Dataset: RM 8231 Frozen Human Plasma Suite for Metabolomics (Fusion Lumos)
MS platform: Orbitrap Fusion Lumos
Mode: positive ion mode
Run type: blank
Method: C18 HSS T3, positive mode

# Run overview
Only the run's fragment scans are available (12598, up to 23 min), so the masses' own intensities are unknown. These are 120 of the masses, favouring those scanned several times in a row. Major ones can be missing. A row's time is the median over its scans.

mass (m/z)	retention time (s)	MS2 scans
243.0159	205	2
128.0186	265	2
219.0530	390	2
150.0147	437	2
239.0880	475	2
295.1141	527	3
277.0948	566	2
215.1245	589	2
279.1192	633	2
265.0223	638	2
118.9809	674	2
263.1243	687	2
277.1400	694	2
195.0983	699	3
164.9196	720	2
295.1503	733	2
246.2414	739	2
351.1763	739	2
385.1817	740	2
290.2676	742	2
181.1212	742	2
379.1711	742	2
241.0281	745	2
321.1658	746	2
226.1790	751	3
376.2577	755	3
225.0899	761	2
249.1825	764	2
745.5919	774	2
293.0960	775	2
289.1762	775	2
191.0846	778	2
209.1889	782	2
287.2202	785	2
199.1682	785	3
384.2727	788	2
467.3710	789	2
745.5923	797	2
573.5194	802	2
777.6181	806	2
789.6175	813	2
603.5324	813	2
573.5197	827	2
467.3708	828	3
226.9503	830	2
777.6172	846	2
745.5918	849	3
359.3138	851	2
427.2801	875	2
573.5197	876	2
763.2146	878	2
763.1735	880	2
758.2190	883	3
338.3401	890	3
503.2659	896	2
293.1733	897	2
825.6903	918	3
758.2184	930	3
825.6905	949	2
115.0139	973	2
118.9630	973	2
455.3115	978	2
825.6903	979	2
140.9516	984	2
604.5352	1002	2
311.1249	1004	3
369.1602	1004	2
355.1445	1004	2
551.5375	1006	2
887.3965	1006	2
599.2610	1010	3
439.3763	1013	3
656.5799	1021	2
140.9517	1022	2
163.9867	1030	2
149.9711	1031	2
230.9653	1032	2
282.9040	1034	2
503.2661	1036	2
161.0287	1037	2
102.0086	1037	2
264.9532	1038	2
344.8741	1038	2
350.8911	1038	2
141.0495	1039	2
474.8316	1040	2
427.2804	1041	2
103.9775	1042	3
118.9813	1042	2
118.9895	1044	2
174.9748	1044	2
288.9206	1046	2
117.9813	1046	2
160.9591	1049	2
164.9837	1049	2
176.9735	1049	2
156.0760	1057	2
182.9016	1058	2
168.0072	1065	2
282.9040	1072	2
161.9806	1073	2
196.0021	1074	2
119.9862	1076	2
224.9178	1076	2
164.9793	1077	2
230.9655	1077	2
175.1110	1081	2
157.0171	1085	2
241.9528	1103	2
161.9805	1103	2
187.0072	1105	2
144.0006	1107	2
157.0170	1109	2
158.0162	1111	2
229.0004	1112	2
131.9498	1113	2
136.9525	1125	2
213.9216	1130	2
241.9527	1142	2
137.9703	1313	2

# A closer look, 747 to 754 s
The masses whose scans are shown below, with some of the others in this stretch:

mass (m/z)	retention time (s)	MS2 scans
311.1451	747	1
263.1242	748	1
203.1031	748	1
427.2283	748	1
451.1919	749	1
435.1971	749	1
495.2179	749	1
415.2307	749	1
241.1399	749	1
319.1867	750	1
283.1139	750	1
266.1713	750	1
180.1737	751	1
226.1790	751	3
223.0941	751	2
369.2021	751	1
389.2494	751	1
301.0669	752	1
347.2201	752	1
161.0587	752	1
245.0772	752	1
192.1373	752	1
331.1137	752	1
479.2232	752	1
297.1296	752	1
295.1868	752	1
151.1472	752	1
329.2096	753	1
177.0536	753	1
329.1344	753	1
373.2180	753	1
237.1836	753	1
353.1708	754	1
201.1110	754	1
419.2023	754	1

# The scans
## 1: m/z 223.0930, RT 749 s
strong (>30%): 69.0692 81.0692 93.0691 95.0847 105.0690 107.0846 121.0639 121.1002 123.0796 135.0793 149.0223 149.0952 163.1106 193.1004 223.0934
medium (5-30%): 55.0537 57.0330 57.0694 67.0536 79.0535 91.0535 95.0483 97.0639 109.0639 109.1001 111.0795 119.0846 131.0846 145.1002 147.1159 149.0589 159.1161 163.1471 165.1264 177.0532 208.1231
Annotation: Best ion formula, uncertain: C10H16NaO4+. The call may need more than this one scan.
Peak formulas, by exact mass:
55.0537: C4H7+
57.0330: C3H5O+
57.0694: C4H9+
67.0536: C5H7+
69.0692: C5H9+
79.0535: C6H7+
81.0692: C6H9+
91.0535: C7H7+
93.0691: C7H9+
95.0483: C6H7O+
95.0847: C7H11+
97.0639: C6H9O+
105.0690: C8H9+
107.0846: C8H11+
109.0639: C7H9O+
109.1001: C8H13+
111.0795: C7H11O+
119.0846: C9H11+
121.0639: C8H9O+
121.1002: C9H13+
123.0796: C8H11O+
131.0846: C10H11+
135.0793: C9H11O+
149.0589: C9H9O2+
149.0952: C10H13O+
223.0934: C10H16NaO4+ precursor

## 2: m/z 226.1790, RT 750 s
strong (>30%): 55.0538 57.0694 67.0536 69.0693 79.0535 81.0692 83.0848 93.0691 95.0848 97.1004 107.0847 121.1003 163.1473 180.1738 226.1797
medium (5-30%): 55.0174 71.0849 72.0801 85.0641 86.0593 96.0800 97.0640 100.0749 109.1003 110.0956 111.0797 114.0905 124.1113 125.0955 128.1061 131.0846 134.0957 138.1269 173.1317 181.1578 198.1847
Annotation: Ion formula C13H24NO2+; adduct and structure open.
Peak formulas, by exact mass:
55.0174: C3H3O+
55.0538: C4H7+
57.0694: C4H9+
67.0536: C5H7+
69.0693: C5H9+
71.0849: C5H11+
72.0801: C4H10N+
79.0535: C6H7+
81.0692: C6H9+
83.0848: C6H11+
85.0641: C5H9O+
86.0593: C4H8NO+
93.0691: C7H9+
95.0848: C7H11+
96.0800: C6H10N+
97.0640: C6H9O+
97.1004: C7H13+
100.0749: C5H10NO+
107.0847: C8H11+
109.1003: C8H13+
110.0956: C7H12N+
111.0797: C7H11O+
114.0905: C6H12NO+
121.1003: C9H13+
124.1113: C8H14N+
125.0955: C8H13O+
128.1061: C7H14NO+
131.0846: C10H11+
138.1269: C9H16N+
163.1473: C12H19+
173.1317: C13H17+
180.1738: C12H22N+
181.1578: C12H21O+
198.1847: C12H24NO+
226.1797: C13H24NO2+ precursor

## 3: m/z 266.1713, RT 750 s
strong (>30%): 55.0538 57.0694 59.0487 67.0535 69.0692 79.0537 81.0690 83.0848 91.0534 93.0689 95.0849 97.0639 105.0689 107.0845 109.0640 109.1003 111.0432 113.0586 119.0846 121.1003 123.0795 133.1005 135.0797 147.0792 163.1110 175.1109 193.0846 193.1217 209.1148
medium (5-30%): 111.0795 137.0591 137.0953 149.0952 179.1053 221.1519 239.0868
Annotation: Ion formula C13H25NNaO3+; adduct and structure open. This ion alone may not settle the call.
Peak formulas, by exact mass:
55.0538: C4H7+
57.0694: C4H9+
59.0487: C3H7O+
67.0535: C5H7+
69.0692: C5H9+
79.0537: C6H7+
81.0690: C6H9+
83.0848: C6H11+
91.0534: C7H7+
93.0689: C7H9+
95.0849: C7H11+
97.0639: C6H9O+
105.0689: C8H9+
107.0845: C8H11+
109.0640: C7H9O+
109.1003: C8H13+
111.0432: C6H7O2+
111.0795: C7H11O+
113.0586: C6H9O2+
119.0846: C9H11+
121.1003: C9H13+
123.0795: C8H11O+
133.1005: C10H13+
135.0797: C9H11O+
137.0591: C8H9O2+
137.0953: C9H13O+
147.0792: C10H11O+
149.0952: C10H13O+
163.1110: C11H15O+
175.1109: C12H15O+
179.1053: C11H15O2+
193.1217: C12H17O2+

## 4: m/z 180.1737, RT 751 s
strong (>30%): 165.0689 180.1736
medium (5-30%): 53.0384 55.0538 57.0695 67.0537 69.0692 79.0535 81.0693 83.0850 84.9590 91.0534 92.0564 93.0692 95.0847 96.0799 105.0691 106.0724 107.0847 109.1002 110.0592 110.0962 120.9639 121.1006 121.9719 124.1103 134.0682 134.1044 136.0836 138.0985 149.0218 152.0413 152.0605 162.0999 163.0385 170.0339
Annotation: Ion formula C12H22N+; adduct and structure open. Possibly formed in the source.

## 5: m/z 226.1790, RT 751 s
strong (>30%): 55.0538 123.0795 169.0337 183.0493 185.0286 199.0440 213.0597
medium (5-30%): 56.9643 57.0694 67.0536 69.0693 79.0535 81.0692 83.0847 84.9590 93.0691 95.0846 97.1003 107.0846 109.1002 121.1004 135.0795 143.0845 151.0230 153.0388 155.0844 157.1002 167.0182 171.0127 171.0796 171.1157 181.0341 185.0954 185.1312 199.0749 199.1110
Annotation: Best ion formula, uncertain: C13H24NO2+. Some main peaks are unassigned, so the spectrum may be mixed.

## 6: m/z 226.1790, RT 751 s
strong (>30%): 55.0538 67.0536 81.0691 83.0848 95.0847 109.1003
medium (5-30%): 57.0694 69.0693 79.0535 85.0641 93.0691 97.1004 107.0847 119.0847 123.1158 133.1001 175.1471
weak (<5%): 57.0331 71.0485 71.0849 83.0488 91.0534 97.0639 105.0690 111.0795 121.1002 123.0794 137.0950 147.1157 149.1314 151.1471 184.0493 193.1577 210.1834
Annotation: Ion formula C13H24NO2+; adduct and structure open.
Peak formulas, by exact mass:
55.0538: C4H7+
57.0694: C4H9+
67.0536: C5H7+
69.0693: C5H9+
79.0535: C6H7+
81.0691: C6H9+
83.0848: C6H11+
85.0641: C5H9O+
91.0534: C7H7+
93.0691: C7H9+
95.0847: C7H11+
97.0639: C6H9O+
97.1004: C7H13+
105.0690: C8H9+
107.0847: C8H11+
109.1003: C8H13+
111.0795: C7H11O+
119.0847: C9H11+
123.1158: C9H15+
133.1001: C10H13+

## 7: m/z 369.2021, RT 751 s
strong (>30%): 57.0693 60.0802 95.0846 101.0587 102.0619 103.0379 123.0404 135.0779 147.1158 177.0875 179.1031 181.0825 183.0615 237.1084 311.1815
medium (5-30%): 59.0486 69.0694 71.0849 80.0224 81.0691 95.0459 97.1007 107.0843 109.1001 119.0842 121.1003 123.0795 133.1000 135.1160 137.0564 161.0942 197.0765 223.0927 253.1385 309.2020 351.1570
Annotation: Fragments with one fitting formula: 147.1158 C11H15+, 135.1160 C10H15+, 133.1000 C10H13+, 123.0795 C8H11O+, 121.1003 C9H13+, 119.0842 C9H11+, 109.1001 C8H13+, 107.0843 C8H11+, 103.0379 C4H7O3+, 97.1007 C7H13+, 95.0846 C7H11+, 81.0691 C6H9+, 71.0849 C5H11+, 69.0694 C5H9+, 60.0802 C3H10N+, 59.0486 C3H7O+, 57.0693 C4H9+.

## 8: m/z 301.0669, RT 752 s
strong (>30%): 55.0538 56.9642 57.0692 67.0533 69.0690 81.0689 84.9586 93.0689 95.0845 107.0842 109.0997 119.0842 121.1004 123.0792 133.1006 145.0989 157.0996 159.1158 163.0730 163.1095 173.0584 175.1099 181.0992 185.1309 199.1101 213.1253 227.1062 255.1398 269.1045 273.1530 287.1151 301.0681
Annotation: Best ion formula, uncertain: C14H14NaO6+.

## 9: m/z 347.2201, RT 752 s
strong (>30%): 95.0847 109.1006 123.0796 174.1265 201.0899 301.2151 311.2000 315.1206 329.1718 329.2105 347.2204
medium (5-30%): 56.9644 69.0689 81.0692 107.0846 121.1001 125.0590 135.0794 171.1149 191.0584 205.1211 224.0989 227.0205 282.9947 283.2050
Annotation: Ion formula C21H31O4+; adduct and structure open.

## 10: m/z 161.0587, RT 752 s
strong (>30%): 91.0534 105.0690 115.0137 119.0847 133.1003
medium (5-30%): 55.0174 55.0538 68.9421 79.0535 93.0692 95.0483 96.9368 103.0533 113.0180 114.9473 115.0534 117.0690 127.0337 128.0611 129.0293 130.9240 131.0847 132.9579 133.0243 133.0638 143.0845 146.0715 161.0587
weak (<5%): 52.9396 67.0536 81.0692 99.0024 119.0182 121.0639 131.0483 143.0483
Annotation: Best ion formula, uncertain: C10H9O2+. Some main peaks are unassigned, so the spectrum may be mixed.

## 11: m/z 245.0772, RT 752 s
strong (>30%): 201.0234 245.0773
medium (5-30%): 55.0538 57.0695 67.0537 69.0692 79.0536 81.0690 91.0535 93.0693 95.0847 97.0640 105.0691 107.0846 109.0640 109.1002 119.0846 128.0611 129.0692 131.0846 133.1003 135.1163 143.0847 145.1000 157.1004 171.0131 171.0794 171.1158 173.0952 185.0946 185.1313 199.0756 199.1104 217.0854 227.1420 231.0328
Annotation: C12H14NaO4+; most likely C12H14O4 as [M+Na]+. No structure assigned. This ion alone may not settle the call.
Peak formulas, by exact mass:
55.0538: C4H7+
57.0695: C4H9+
67.0537: C5H7+
69.0692: C5H9+
79.0536: C6H7+
81.0690: C6H9+
91.0535: C7H7+
93.0693: C7H9+
95.0847: C7H11+
97.0640: C6H9O+
105.0691: C8H9+
107.0846: C8H11+
109.0640: C7H9O+
109.1002: C8H13+
119.0846: C9H11+
128.0611: C10H8+•
129.0692: C10H9+
131.0846: C10H11+
133.1003: C10H13+
143.0847: C11H11+
171.0794: C12H11O+
245.0773: C12H14NaO4+ precursor

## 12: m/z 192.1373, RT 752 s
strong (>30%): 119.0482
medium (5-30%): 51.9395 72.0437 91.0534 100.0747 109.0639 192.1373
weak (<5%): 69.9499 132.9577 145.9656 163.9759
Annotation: Ion formula C12H18NO+; adduct and structure open. Class: Benzene and substituted derivatives.
Peak formulas, by exact mass:
72.0437: C3H6NO+
91.0534: C7H7+
100.0747: C5H10NO+
109.0639: C7H9O+
119.0482: C8H7O+
192.1373: C12H18NO+ precursor

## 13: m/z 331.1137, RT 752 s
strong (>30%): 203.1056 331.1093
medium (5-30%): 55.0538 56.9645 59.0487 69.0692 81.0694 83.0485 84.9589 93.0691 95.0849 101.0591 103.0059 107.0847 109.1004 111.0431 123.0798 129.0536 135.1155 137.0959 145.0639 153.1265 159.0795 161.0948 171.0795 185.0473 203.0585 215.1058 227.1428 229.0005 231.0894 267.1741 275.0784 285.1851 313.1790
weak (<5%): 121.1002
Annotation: Best ion formula, uncertain: C16H20NaO6+.
Peak formulas, by exact mass:
55.0538: C4H7+
59.0487: C3H7O+
69.0692: C5H9+
81.0694: C6H9+
83.0485: C5H7O+
93.0691: C7H9+
95.0849: C7H11+
101.0591: C5H9O2+
107.0847: C8H11+
109.1004: C8H13+
111.0431: C6H7O2+
121.1002: C9H13+
123.0798: C8H11O+
129.0536: C6H9O3+
135.1155: C10H15+
137.0959: C9H13O+
145.0639: C10H9O+
153.1265: C10H17O+
159.0795: C11H11O+
161.0948: C11H13O+
171.0795: C12H11O+
203.1056: C13H15O2+
215.1058: C14H15O2+
331.1093: C16H20NaO6+ precursor

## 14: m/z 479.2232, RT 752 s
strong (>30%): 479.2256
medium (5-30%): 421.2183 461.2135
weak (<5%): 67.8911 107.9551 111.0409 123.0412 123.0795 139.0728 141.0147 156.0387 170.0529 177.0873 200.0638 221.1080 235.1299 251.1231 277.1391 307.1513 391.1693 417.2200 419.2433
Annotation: Tentative formulas, best first: C23H36NaO9+ 0.75; C24H30F3N4O3+ 0.19. The first would be C23H36O9 as [M+Na]+. Under C23H36NaO9+: assigned product ions: 461.2135 C23H34NaO8+, 417.2200 C22H34NaO6+, 391.1693 C19H28NaO7+, 307.1513 C17H23O5+, 277.1391 C14H22NaO4+, 251.1231 C12H20NaO4+, 235.1299 C14H19O3+, 177.0873 C9H14NaO2+, 141.0147 C4H6NaO4+, 139.0728 C6H12NaO2+, 123.0795 C8H11O+, 123.0412 C5H8NaO2+, 111.0409 C4H8NaO2+.

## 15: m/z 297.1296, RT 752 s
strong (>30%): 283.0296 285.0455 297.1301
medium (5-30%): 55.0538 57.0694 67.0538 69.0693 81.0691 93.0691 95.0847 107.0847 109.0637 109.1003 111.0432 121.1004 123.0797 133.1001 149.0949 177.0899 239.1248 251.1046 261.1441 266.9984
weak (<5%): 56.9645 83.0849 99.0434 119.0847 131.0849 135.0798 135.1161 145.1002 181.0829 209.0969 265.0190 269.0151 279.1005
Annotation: Best ion formula, uncertain: C13H22NaO6+. The call may need more than this one scan.

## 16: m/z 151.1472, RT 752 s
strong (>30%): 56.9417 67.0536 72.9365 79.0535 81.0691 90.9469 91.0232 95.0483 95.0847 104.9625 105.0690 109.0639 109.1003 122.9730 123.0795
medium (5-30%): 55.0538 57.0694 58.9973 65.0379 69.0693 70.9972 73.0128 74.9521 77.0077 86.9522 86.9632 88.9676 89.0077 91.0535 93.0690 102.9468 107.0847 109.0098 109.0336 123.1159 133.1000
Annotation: Best ion formula, uncertain: C11H19+. Some main peaks are unassigned, so the spectrum may be mixed.

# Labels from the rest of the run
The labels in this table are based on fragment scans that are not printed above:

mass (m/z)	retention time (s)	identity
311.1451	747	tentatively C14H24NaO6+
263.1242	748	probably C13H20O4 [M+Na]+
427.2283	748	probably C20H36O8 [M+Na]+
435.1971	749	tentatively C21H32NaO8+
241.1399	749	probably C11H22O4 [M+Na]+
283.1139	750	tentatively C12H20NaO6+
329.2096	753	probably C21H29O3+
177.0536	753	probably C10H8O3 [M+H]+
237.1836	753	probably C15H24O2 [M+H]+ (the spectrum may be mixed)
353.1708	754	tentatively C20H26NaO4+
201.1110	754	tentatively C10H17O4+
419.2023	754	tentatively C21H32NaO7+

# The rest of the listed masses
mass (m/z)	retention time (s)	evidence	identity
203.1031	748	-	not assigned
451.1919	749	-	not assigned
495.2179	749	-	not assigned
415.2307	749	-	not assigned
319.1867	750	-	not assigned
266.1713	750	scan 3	probably C13H25NNaO3+
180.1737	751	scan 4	probably C12H22N+
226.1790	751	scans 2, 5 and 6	C13H24NO2+
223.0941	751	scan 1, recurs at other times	tentatively C10H16NaO4+ (perhaps background, or a peak's tail)
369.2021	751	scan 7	not assigned
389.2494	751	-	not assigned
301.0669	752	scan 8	tentatively C14H14NaO6+
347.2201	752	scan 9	probably C21H31O4+
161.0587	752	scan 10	tentatively C10H9O2+ (the spectrum may be mixed)
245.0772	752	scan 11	probably C12H14O4 [M+Na]+
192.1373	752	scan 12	C12H18NO+
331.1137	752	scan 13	tentatively C16H20NaO6+
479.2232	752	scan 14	not assigned
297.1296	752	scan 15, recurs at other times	tentatively C13H22NaO6+ (perhaps background, or a peak's tail)
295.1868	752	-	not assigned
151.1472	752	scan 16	tentatively C11H19+ (the spectrum may be mixed)
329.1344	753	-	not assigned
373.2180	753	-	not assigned